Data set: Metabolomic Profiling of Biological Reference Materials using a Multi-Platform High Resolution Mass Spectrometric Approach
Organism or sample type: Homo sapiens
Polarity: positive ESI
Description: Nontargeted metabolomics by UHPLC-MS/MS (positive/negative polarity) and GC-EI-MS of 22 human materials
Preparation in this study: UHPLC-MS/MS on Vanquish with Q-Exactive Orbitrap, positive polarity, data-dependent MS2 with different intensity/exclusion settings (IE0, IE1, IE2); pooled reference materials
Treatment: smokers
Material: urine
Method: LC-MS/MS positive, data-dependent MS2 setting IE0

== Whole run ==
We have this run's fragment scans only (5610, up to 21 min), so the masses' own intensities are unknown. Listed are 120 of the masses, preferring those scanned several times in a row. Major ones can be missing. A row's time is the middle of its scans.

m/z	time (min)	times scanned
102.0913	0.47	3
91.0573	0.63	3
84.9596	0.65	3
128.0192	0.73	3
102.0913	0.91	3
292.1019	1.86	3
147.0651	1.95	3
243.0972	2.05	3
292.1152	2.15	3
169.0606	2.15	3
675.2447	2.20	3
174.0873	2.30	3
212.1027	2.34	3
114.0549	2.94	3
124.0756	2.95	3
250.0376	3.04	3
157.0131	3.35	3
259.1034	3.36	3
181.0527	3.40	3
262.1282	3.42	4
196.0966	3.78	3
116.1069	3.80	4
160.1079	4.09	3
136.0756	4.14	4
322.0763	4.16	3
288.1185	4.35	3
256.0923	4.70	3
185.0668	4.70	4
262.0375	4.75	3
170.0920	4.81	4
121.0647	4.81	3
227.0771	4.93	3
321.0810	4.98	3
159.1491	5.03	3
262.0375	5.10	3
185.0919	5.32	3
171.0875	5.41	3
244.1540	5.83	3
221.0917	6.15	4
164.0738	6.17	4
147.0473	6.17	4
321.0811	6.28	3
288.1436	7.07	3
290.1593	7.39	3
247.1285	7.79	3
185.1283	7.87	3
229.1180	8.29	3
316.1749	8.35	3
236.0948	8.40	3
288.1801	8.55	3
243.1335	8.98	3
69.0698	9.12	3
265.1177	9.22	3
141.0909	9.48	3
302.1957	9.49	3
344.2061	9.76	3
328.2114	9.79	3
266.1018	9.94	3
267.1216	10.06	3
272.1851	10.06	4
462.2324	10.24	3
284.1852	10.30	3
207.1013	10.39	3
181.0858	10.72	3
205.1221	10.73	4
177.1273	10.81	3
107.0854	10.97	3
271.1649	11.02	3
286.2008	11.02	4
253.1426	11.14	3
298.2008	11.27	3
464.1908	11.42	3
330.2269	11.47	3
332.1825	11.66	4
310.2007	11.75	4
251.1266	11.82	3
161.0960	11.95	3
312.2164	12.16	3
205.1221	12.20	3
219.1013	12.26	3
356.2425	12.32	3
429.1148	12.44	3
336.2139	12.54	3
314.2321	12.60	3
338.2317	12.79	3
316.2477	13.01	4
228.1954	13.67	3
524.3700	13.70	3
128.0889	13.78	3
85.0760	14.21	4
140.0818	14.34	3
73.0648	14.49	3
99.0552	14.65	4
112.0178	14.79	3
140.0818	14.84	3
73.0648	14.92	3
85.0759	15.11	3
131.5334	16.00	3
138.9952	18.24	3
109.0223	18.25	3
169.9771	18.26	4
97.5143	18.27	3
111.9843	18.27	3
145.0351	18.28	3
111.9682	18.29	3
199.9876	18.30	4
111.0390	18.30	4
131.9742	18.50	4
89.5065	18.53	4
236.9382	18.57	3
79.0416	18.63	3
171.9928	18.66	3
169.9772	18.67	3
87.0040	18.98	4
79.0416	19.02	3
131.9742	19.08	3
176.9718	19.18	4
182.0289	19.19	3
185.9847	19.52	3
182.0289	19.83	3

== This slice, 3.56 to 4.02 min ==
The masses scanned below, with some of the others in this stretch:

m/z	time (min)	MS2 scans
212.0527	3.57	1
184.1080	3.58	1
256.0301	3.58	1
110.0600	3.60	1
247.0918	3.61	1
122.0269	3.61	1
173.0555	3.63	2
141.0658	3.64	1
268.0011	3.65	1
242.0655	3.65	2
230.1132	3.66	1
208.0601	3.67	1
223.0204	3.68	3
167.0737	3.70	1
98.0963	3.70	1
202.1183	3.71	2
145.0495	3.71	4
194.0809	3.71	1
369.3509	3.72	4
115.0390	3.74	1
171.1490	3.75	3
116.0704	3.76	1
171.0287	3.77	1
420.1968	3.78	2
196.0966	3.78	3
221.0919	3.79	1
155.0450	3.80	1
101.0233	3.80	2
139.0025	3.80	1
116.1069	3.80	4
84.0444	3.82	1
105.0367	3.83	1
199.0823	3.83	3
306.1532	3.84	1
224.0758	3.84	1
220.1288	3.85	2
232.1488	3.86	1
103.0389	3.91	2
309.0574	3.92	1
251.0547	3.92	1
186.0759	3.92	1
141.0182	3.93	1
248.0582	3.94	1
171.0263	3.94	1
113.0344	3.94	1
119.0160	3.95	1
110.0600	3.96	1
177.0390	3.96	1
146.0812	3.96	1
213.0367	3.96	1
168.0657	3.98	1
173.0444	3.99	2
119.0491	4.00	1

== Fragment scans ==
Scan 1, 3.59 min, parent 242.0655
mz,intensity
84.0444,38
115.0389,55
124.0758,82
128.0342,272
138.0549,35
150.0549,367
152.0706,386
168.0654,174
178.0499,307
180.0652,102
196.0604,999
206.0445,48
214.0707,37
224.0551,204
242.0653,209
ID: Ion formula C10H12NO6+; adduct and structure open. Estimated probability 1.00. Likely class: Carboxylic acids and derivatives.
Peaks: 115.0389 C5H7O3+ | 124.0758 C7H10NO+ | 128.0342 C5H6NO3+ | 150.0549 C8H8NO2+ (loss of C2H4O4) | 152.0706 C8H10NO2+ (loss of C2H2O4) | 168.0654 C8H10NO3+ (loss of C2H2O3) | 178.0499 C9H8NO3+ (loss of CH2O2 + H2O) | 180.0652 C9H10NO3+ (loss of CH2O3) | 196.0604 C9H10NO4+ (loss of CH2O2) | 206.0445 C10H8NO4+ (loss of 2 H2O) | 224.0551 C10H10NO5+ (loss of H2O) | 242.0653 C10H12NO6+ precursor

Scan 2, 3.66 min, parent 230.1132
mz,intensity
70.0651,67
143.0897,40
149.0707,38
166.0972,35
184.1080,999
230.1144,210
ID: Ion C9H16N3O4+, likely [M+H]+ of C9H15N3O4; structure open. Estimated probability 0.90.
Peaks: 70.0651 C4H8N+ | 184.1080 C8H14N3O2+ (loss of CH2O2) | 230.1144 C9H16N3O4+ precursor

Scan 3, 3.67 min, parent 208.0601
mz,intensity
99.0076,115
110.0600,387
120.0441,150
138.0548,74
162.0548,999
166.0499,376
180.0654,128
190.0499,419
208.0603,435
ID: Ion formula C10H10NO4+; adduct and structure open. Estimated probability 1.00.
Peaks: 99.0076 C4H3O3+ | 110.0600 C6H8NO+ (loss of C4H2O3) | 120.0441 C7H6NO+ (loss of C3H4O3) | 138.0548 C7H8NO2+ (loss of C3H2O2) | 162.0548 C9H8NO2+ (loss of CH2O2) | 166.0499 C8H8NO3+ (loss of C2H2O) | 180.0654 C9H10NO3+ (loss of CO) | 190.0499 C10H8NO3+ (loss of H2O) | 208.0603 C10H10NO4+ precursor

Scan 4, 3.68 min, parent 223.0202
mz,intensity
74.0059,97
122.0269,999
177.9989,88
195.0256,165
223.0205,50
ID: Ion C6H11N2O3S2+, likely [M+H]+ of C6H10N2O3S2; structure open. Estimated probability 0.76. Likely class: Carboxylic acids and derivatives.
Chance of each structure: 3,8-diamino-1,5,6-oxadithionane-2,9-dione, NC1CSSCC(N)C(=O)OC1=O as [M+H]+ (0.19) | 7-amino-6-oxo-1,2,5-dithiazocane-4-carboxylic acid, NC1CSSCC(C(=O)O)NC1=O as [M+H]+ (0.18) | Cystine, NC(CSSCC(N)C(=O)O)C(=O)O as [M+H-H2O]+ (0.08) | other (0.55)
Peaks: 74.0059 C2H4NS+ | 122.0269 C3H8NO2S+ | 177.9989 C5H8NO2S2+ (loss of CH3NO) | 195.0256 C5H11N2O2S2+ (loss of CO) | 223.0205 C6H11N2O3S2+ precursor

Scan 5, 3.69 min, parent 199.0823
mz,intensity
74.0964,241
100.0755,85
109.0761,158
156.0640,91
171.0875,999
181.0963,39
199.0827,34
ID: Ion C7H11N4O3+, likely [M+H]+ of C7H10N4O3; structure open. Estimated probability 0.99.
Chance of each structure for C7H10N4O3 [M+H]+: 6-Amino-5-(N-methylformylamino)-1-methyluracil, CN(C=O)c1c(N)n(C)c(=O)[nH]c1=O (0.23) | other (0.77)
Peaks: 100.0755 C5H10NO+ (loss of C2HN3O2) | 109.0761 C6H9N2+ (loss of CH2N2O3) | 171.0875 C6H11N4O2+ (loss of CO) | 199.0827 C7H11N4O3+ precursor

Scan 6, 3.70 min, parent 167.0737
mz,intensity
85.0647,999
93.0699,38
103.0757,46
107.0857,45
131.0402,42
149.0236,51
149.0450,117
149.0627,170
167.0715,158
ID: Ion C6H15O3S+, likely [M+H]+ of C6H14O3S; structure open. Estimated probability 0.93.
Chance of each structure for C6H14O3S [M+H]+: C[S+]([O-])CCC(O)CCO (in silico) (0.15) | CC(O)C(O)CC[S+](C)[O-] (in silico) (0.06) | other (0.79)
Peaks: 85.0647 C5H9O+ | 103.0757 C5H11O2+ (loss of CH4OS) | 149.0627 C6H13O2S+ (loss of H2O)

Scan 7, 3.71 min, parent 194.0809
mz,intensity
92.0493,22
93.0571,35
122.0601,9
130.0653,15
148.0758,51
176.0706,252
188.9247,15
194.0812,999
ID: Ion C10H12NO3+, likely [M+H]+ of C10H11NO3; structure open. Estimated probability 0.85.
Peaks: 92.0493 C6H6N+ | 93.0571 C6H7N+• | 130.0653 C9H8N+ (loss of CH2O2 + H2O) | 148.0758 C9H10NO+ (loss of CH2O2) | 176.0706 C10H10NO2+ (loss of H2O) | 194.0812 C10H12NO3+ precursor

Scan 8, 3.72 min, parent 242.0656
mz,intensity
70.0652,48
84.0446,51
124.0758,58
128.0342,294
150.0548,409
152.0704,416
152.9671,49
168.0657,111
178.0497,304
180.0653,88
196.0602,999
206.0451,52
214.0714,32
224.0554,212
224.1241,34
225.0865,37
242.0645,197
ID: Ion formula C10H12NO6+; adduct and structure open. Estimated probability 1.00.
Peaks: 70.0652 C4H8N+ | 84.0446 C4H6NO+ | 124.0758 C7H10NO+ | 128.0342 C5H6NO3+ | 150.0548 C8H8NO2+ (loss of C2H4O4) | 152.0704 C8H10NO2+ (loss of C2H2O4) | 168.0657 C8H10NO3+ (loss of C2H2O3) | 178.0497 C9H8NO3+ (loss of CH2O2 + H2O) | 180.0653 C9H10NO3+ (loss of CH2O3) | 196.0602 C9H10NO4+ (loss of CH2O2) | 206.0451 C10H8NO4+ (loss of 2 H2O) | 224.0554 C10H10NO5+ (loss of H2O) | 242.0645 C10H12NO6+ precursor

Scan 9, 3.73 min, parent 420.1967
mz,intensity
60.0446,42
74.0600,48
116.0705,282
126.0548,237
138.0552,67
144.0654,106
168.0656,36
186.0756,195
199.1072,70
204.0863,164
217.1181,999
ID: Ion C17H30N3O9+, likely [M+H]+ of C17H29N3O9; structure open. Estimated probability 1.00.
Chance of each structure for C17H29N3O9 [M+H]+: CC(=O)NC1C(OC(C)C(N)C(=O)N2CCCC2C(=O)O)OC(CO)C(O)C1O (in silico) (0.20) | other (0.80)
Peaks: 60.0446 C2H6NO+ | 74.0600 C3H8NO+ | 116.0705 C5H10NO2+ | 126.0548 C6H8NO2+ | 138.0552 C7H8NO2+ | 144.0654 C6H10NO3+ | 186.0756 C8H12NO4+ | 199.1072 C9H15N2O3+ | 204.0863 C8H14NO5+ | 217.1181 C9H17N2O4+

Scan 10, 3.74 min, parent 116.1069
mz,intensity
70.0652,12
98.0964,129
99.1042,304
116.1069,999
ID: Ion formula C6H14NO+; adduct and structure open. Estimated probability 1.00.
Peaks: 98.0964 C6H12N+ (loss of H2O) | 116.1069 C6H14NO+ precursor

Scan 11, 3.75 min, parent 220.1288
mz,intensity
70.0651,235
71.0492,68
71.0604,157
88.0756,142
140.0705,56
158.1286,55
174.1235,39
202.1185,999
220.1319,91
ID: Ion C8H18N3O4+, likely [M+H]+ of C8H17N3O4; structure open. Estimated probability 0.91. Likely class: Carboxylic acids and derivatives.
Peaks: 70.0651 C4H8N+ | 71.0492 C4H7O+ | 71.0604 C3H7N2+ | 88.0756 C4H10NO+ | 140.0705 C7H10NO2+ | 158.1286 C7H16N3O+ (loss of CH2O3) | 202.1185 C8H16N3O3+ (loss of H2O)

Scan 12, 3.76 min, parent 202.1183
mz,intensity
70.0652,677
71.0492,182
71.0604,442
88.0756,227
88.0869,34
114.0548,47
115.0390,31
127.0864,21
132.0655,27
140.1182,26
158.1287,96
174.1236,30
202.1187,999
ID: Tentative: 2-Oxo-5-(3,3-dimethylguanidine-1-yl)pentanoic acid (C8H15N3O3, [M+H]+), CN(C)C(=N)NCCCC(=O)C(=O)O, or a close isomer.
Peaks: 70.0652 C4H8N+ | 71.0604 C3H7N2+ | 88.0869 C3H10N3+ | 114.0548 C5H8NO2+ (loss of C3H8N2O) | 115.0390 C5H7O3+ (loss of C3H9N3) | 140.1182 C7H14N3+ (loss of CH2O3) | 158.1287 C7H16N3O+ (loss of CO2) | 174.1236 C7H16N3O2+ (loss of CO) | 202.1187 C8H16N3O3+ precursor

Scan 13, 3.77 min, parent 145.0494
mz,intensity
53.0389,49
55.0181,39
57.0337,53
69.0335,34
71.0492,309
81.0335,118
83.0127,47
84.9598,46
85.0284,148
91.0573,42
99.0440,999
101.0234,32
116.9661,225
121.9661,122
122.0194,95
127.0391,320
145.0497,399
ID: Ion formula C6H9O4+; adduct and structure open. Estimated probability 1.00.
Peaks: 53.0389 C4H5+ (loss of C2H4O4) | 57.0337 C3H5O+ (loss of C3H4O3) | 71.0492 C4H7O+ (loss of C2H2O3) | 81.0335 C5H5O+ (loss of CH2O2 + H2O) | 83.0127 C4H3O2+ (loss of C2H6O2) | 85.0284 C4H5O2+ (loss of C2H4O2) | 99.0440 C5H7O2+ (loss of CH2O2) | 127.0391 C6H7O3+ (loss of H2O) | 145.0497 C6H9O4+ precursor

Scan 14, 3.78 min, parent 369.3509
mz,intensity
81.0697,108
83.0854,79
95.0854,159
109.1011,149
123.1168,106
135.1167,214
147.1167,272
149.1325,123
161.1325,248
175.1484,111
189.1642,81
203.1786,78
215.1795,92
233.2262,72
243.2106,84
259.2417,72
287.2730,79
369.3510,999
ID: Ion formula C27H45+; adduct and structure open. Estimated probability 1.00.
Peaks: 81.0697 C6H9+ | 83.0854 C6H11+ | 95.0854 C7H11+ | 109.1011 C8H13+ | 123.1168 C9H15+ | 135.1167 C10H15+ | 147.1167 C11H15+ | 149.1325 C11H17+ | 161.1325 C12H17+ | 175.1484 C13H19+ | 189.1642 C14H21+ | 203.1786 C15H23+ | 215.1795 C16H23+ | 233.2262 C17H29+ | 243.2106 C18H27+ | 259.2417 C19H31+ | 287.2730 C21H35+ (loss of C6H10) | 369.3510 C27H45+ precursor

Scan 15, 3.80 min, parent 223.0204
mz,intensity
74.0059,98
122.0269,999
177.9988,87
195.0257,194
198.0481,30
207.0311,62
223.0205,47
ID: Ion formula C6H11N2O3S2+; adduct and structure open. Estimated probability 0.94.
Peaks: 74.0059 C2H4NS+ | 122.0269 C3H8NO2S+ | 177.9988 C5H8NO2S2+ (loss of CH3NO) | 195.0257 C5H11N2O2S2+ (loss of CO) | 223.0205 C6H11N2O3S2+ precursor

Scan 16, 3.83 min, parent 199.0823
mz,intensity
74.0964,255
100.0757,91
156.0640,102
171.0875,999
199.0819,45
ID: Ion C7H11N4O3+, likely [M+H]+ of C7H10N4O3; structure open. Estimated probability 1.00.
Chance of each structure for C7H10N4O3 [M+H]+: 6-Amino-5-(N-methylformylamino)-1-methyluracil, CN(C=O)c1c(N)n(C)c(=O)[nH]c1=O (0.23) | other (0.77)
Peaks: 100.0757 C5H10NO+ (loss of C2HN3O2) | 156.0640 C5H8N4O2+• | 171.0875 C6H11N4O2+ (loss of CO) | 199.0819 C7H11N4O3+ precursor

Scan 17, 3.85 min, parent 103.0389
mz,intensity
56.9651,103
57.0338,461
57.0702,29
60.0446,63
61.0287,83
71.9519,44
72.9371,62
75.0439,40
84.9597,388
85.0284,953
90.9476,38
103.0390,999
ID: Ion C4H7O3+, likely [M+H]+ of C4H6O3; structure open. Estimated probability 0.99.
Chance of each structure for C4H6O3 [M+H]+: Acetoacetic acid, CC(=O)CC(=O)O (0.09) | O=C1CC(O)CO1 (0.06) | 3,4-dihydroxybut-3-en-2-one, CC(=O)C(O)=CO (0.05) | other (0.80)
Peaks: 57.0338 C3H5O+ (loss of CH2O2) | 61.0287 C2H5O2+ (loss of C2H2O) | 75.0439 C3H7O2+ (loss of CO) | 85.0284 C4H5O2+ (loss of H2O) | 103.0390 C4H7O3+ precursor

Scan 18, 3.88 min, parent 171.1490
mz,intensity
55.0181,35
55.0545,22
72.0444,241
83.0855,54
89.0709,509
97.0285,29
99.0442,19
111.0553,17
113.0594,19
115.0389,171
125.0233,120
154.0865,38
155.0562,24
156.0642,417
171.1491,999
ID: Ion C9H19N2O+, likely [M+H]+ of C9H18N2O; structure open. Estimated probability 0.97.
Chance of each structure for C9H18N2O [M+H]+: 3-Cyclohexyl-1,1-dimethylurea, CN(C)C(=O)NC1CCCCC1 (0.10) | other (0.90)
Peaks: 55.0181 C3H3O+ | 55.0545 C4H7+ | 72.0444 C3H6NO+ (loss of C6H13N) | 83.0855 C6H11+ (loss of C3H8N2O) | 89.0709 C3H9N2O+ (loss of C6H10) | 171.1491 C9H19N2O+ precursor

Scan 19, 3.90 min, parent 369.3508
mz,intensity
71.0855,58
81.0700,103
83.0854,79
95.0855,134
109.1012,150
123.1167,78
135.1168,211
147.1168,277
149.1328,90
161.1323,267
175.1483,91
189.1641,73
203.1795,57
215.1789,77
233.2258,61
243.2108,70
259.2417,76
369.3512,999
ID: Ion formula C27H45+; adduct and structure open. Estimated probability 1.00.
Peaks: 71.0855 C5H11+ | 81.0700 C6H9+ | 83.0854 C6H11+ | 95.0855 C7H11+ | 109.1012 C8H13+ | 123.1167 C9H15+ | 135.1168 C10H15+ | 147.1168 C11H15+ | 149.1328 C11H17+ | 161.1323 C12H17+ | 175.1483 C13H19+ | 189.1641 C14H21+ | 203.1795 C15H23+ | 215.1789 C16H23+ | 233.2258 C17H29+ | 243.2108 C18H27+ | 259.2417 C19H31+ | 369.3512 C27H45+ precursor

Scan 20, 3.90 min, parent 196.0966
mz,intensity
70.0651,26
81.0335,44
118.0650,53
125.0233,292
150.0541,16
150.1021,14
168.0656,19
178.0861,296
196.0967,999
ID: Ion C10H14NO3+, likely [M+H]+ of C10H13NO3; structure open. Estimated probability 0.77.
Peaks: 70.0651 C4H8N+ | 81.0335 C5H5O+ | 118.0650 C8H8N+ (loss of C2H6O3) | 125.0233 C6H5O3+ (loss of C4H9N) | 150.0541 C8H8NO2+ (loss of C2H6O) | 168.0656 C8H10NO3+ (loss of C2H4) | 178.0861 C10H12NO2+ (loss of H2O) | 196.0967 C10H14NO3+ precursor

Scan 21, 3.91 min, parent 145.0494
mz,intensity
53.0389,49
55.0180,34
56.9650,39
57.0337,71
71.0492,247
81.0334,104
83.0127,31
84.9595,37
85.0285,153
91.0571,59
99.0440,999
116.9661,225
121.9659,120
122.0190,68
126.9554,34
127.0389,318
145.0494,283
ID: Ion formula C6H9O4+; adduct and structure open. Estimated probability 1.00.
Peaks: 53.0389 C4H5+ (loss of C2H4O4) | 57.0337 C3H5O+ (loss of C3H4O3) | 71.0492 C4H7O+ (loss of C2H2O3) | 81.0334 C5H5O+ (loss of CH2O2 + H2O) | 85.0285 C4H5O2+ (loss of C2H4O2) | 99.0440 C5H7O2+ (loss of CH2O2) | 127.0389 C6H7O3+ (loss of H2O) | 145.0494 C6H9O4+ precursor

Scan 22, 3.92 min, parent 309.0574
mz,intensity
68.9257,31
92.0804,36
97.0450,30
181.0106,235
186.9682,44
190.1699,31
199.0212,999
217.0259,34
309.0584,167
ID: Ion C12H14NaO8+, likely [M+Na]+ of C12H14O8; structure open. Estimated probability 0.76.
Chance of each structure for C12H14O8 [M+Na]+: Diphenol glucuronide, O=C(O)C1OC(Oc2ccccc2O)C(O)C(O)C1O (0.16) | O=C(O)C1OC(Oc2cccc(O)c2)C(O)C(O)C1O (0.14) | Quinol glucuronide, O=C(O)C1OC(Oc2ccc(O)cc2)C(O)C(O)C1O (0.07) | other (0.63)
Peaks: 181.0106 C6H6NaO5+ | 199.0212 C6H8NaO6+ | 309.0584 C12H14NaO8+ precursor

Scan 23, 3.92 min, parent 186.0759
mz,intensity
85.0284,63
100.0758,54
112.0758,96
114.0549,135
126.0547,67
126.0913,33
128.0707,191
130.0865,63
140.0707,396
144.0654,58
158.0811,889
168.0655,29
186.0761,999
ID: Ion formula C8H12NO4+; adduct and structure open. Estimated probability 1.00.
Peaks: 85.0284 C4H5O2+ | 100.0758 C5H10NO+ (loss of C3H2O3) | 112.0758 C6H10NO+ (loss of C2H2O3) | 114.0549 C5H8NO2+ (loss of C3H4O2) | 126.0547 C6H8NO2+ (loss of C2H4O2) | 128.0707 C6H10NO2+ (loss of C2H2O2) | 130.0865 C6H12NO2+ (loss of C2O2) | 140.0707 C7H10NO2+ (loss of CH2O2) | 144.0654 C6H10NO3+ (loss of C2H2O) | 158.0811 C7H12NO3+ (loss of CO) | 186.0761 C8H12NO4+ precursor

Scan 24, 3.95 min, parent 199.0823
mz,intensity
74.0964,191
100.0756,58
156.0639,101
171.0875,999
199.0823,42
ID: Ion C7H11N4O3+, likely [M+H]+ of C7H10N4O3; structure open. Estimated probability 1.00.
Chance of each structure for C7H10N4O3 [M+H]+: 6-Amino-5-(N-methylformylamino)-1-methyluracil, CN(C=O)c1c(N)n(C)c(=O)[nH]c1=O (0.23) | other (0.77)
Peaks: 100.0756 C5H10NO+ (loss of C2HN3O2) | 156.0639 C5H8N4O2+• | 171.0875 C6H11N4O2+ (loss of CO) | 199.0823 C7H11N4O3+ precursor

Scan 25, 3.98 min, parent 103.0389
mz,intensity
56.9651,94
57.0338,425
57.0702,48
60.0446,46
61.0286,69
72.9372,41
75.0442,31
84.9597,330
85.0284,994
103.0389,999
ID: Ion C4H7O3+, likely [M+H]+ of C4H6O3; structure open. Estimated probability 0.99.
Chance of each structure for C4H6O3 [M+H]+: Acetoacetic acid, CC(=O)CC(=O)O (0.09) | O=C1CC(O)CO1 (0.06) | 3,4-dihydroxybut-3-en-2-one, CC(=O)C(O)=CO (0.05) | other (0.80)
Peaks: 57.0338 C3H5O+ (loss of CH2O2) | 61.0286 C2H5O2+ (loss of C2H2O) | 85.0284 C4H5O2+ (loss of H2O) | 103.0389 C4H7O3+ precursor

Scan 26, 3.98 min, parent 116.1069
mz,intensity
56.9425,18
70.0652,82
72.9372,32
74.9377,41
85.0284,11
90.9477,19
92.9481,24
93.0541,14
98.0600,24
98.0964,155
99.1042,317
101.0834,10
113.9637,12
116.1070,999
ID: Ion formula C6H14NO+; adduct and structure open. Estimated probability 1.00.
Peaks: 70.0652 C4H8N+ (loss of C2H6O) | 98.0964 C6H12N+ (loss of H2O) | 116.1070 C6H14NO+ precursor

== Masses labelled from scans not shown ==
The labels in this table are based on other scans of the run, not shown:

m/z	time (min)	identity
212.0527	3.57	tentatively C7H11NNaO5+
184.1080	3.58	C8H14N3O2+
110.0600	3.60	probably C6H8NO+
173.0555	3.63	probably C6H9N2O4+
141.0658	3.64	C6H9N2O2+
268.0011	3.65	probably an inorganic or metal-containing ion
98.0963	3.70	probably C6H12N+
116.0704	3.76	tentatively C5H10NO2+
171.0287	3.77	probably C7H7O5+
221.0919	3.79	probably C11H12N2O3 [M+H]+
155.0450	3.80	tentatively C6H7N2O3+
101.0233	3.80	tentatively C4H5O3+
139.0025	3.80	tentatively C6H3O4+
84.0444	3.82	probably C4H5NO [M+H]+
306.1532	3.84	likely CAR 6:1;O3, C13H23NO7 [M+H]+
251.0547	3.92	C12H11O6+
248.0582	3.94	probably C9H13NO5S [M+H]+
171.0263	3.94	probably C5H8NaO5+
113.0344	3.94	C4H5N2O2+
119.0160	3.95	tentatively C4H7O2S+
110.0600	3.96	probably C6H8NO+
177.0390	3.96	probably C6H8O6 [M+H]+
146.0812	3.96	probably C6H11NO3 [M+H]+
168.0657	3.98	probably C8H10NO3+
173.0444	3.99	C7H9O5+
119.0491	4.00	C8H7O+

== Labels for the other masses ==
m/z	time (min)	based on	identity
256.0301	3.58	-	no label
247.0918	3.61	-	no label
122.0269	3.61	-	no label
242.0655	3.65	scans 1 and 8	C10H12NO6+
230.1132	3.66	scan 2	probably C9H15N3O4 [M+H]+
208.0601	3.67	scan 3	C10H10NO4+
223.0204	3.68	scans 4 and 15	probably C6H10N2O3S2 [M+H]+
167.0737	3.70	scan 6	probably C6H14O3S [M+H]+
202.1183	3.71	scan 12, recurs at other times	tentatively 2-Oxo-5-(3,3-dimethylguanidine-1-yl)pentanoic acid or an isomer, C8H15N3O3 [M+H]+ (perhaps background, or a peak's tail)
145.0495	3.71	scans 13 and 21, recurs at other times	C6H9O4+ (perhaps background, or a peak's tail)
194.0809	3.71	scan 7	probably C10H11NO3 [M+H]+
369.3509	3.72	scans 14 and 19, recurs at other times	C27H45+ (perhaps background, or a peak's tail)
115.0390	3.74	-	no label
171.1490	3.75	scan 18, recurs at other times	probably C9H18N2O [M+H]+ (perhaps background, or a peak's tail)
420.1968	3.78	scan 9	probably C17H29N3O9 [M+H]+
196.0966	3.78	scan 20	probably C10H13NO3 [M+H]+
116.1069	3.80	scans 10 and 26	C6H14NO+
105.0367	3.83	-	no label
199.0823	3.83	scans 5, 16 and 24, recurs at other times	probably C7H10N4O3 [M+H]+ (perhaps background, or a peak's tail)
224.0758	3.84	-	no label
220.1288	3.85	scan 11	probably C8H17N3O4 [M+H]+
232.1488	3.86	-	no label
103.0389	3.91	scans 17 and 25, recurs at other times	probably C4H6O3 [M+H]+ (perhaps background, or a peak's tail)
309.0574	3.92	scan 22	probably C12H14O8 [M+Na]+
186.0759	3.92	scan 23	C8H12NO4+
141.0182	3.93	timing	probably [M+H-2H2O]+ of the molecule that gives 177.0390 (C6H8O6)
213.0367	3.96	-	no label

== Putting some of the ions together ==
- At 3.96 min, 2 masses probably come from one molecule, C6H8O6: 177.0390 [M+H]+ and 141.0182 [M+H-2H2O]+.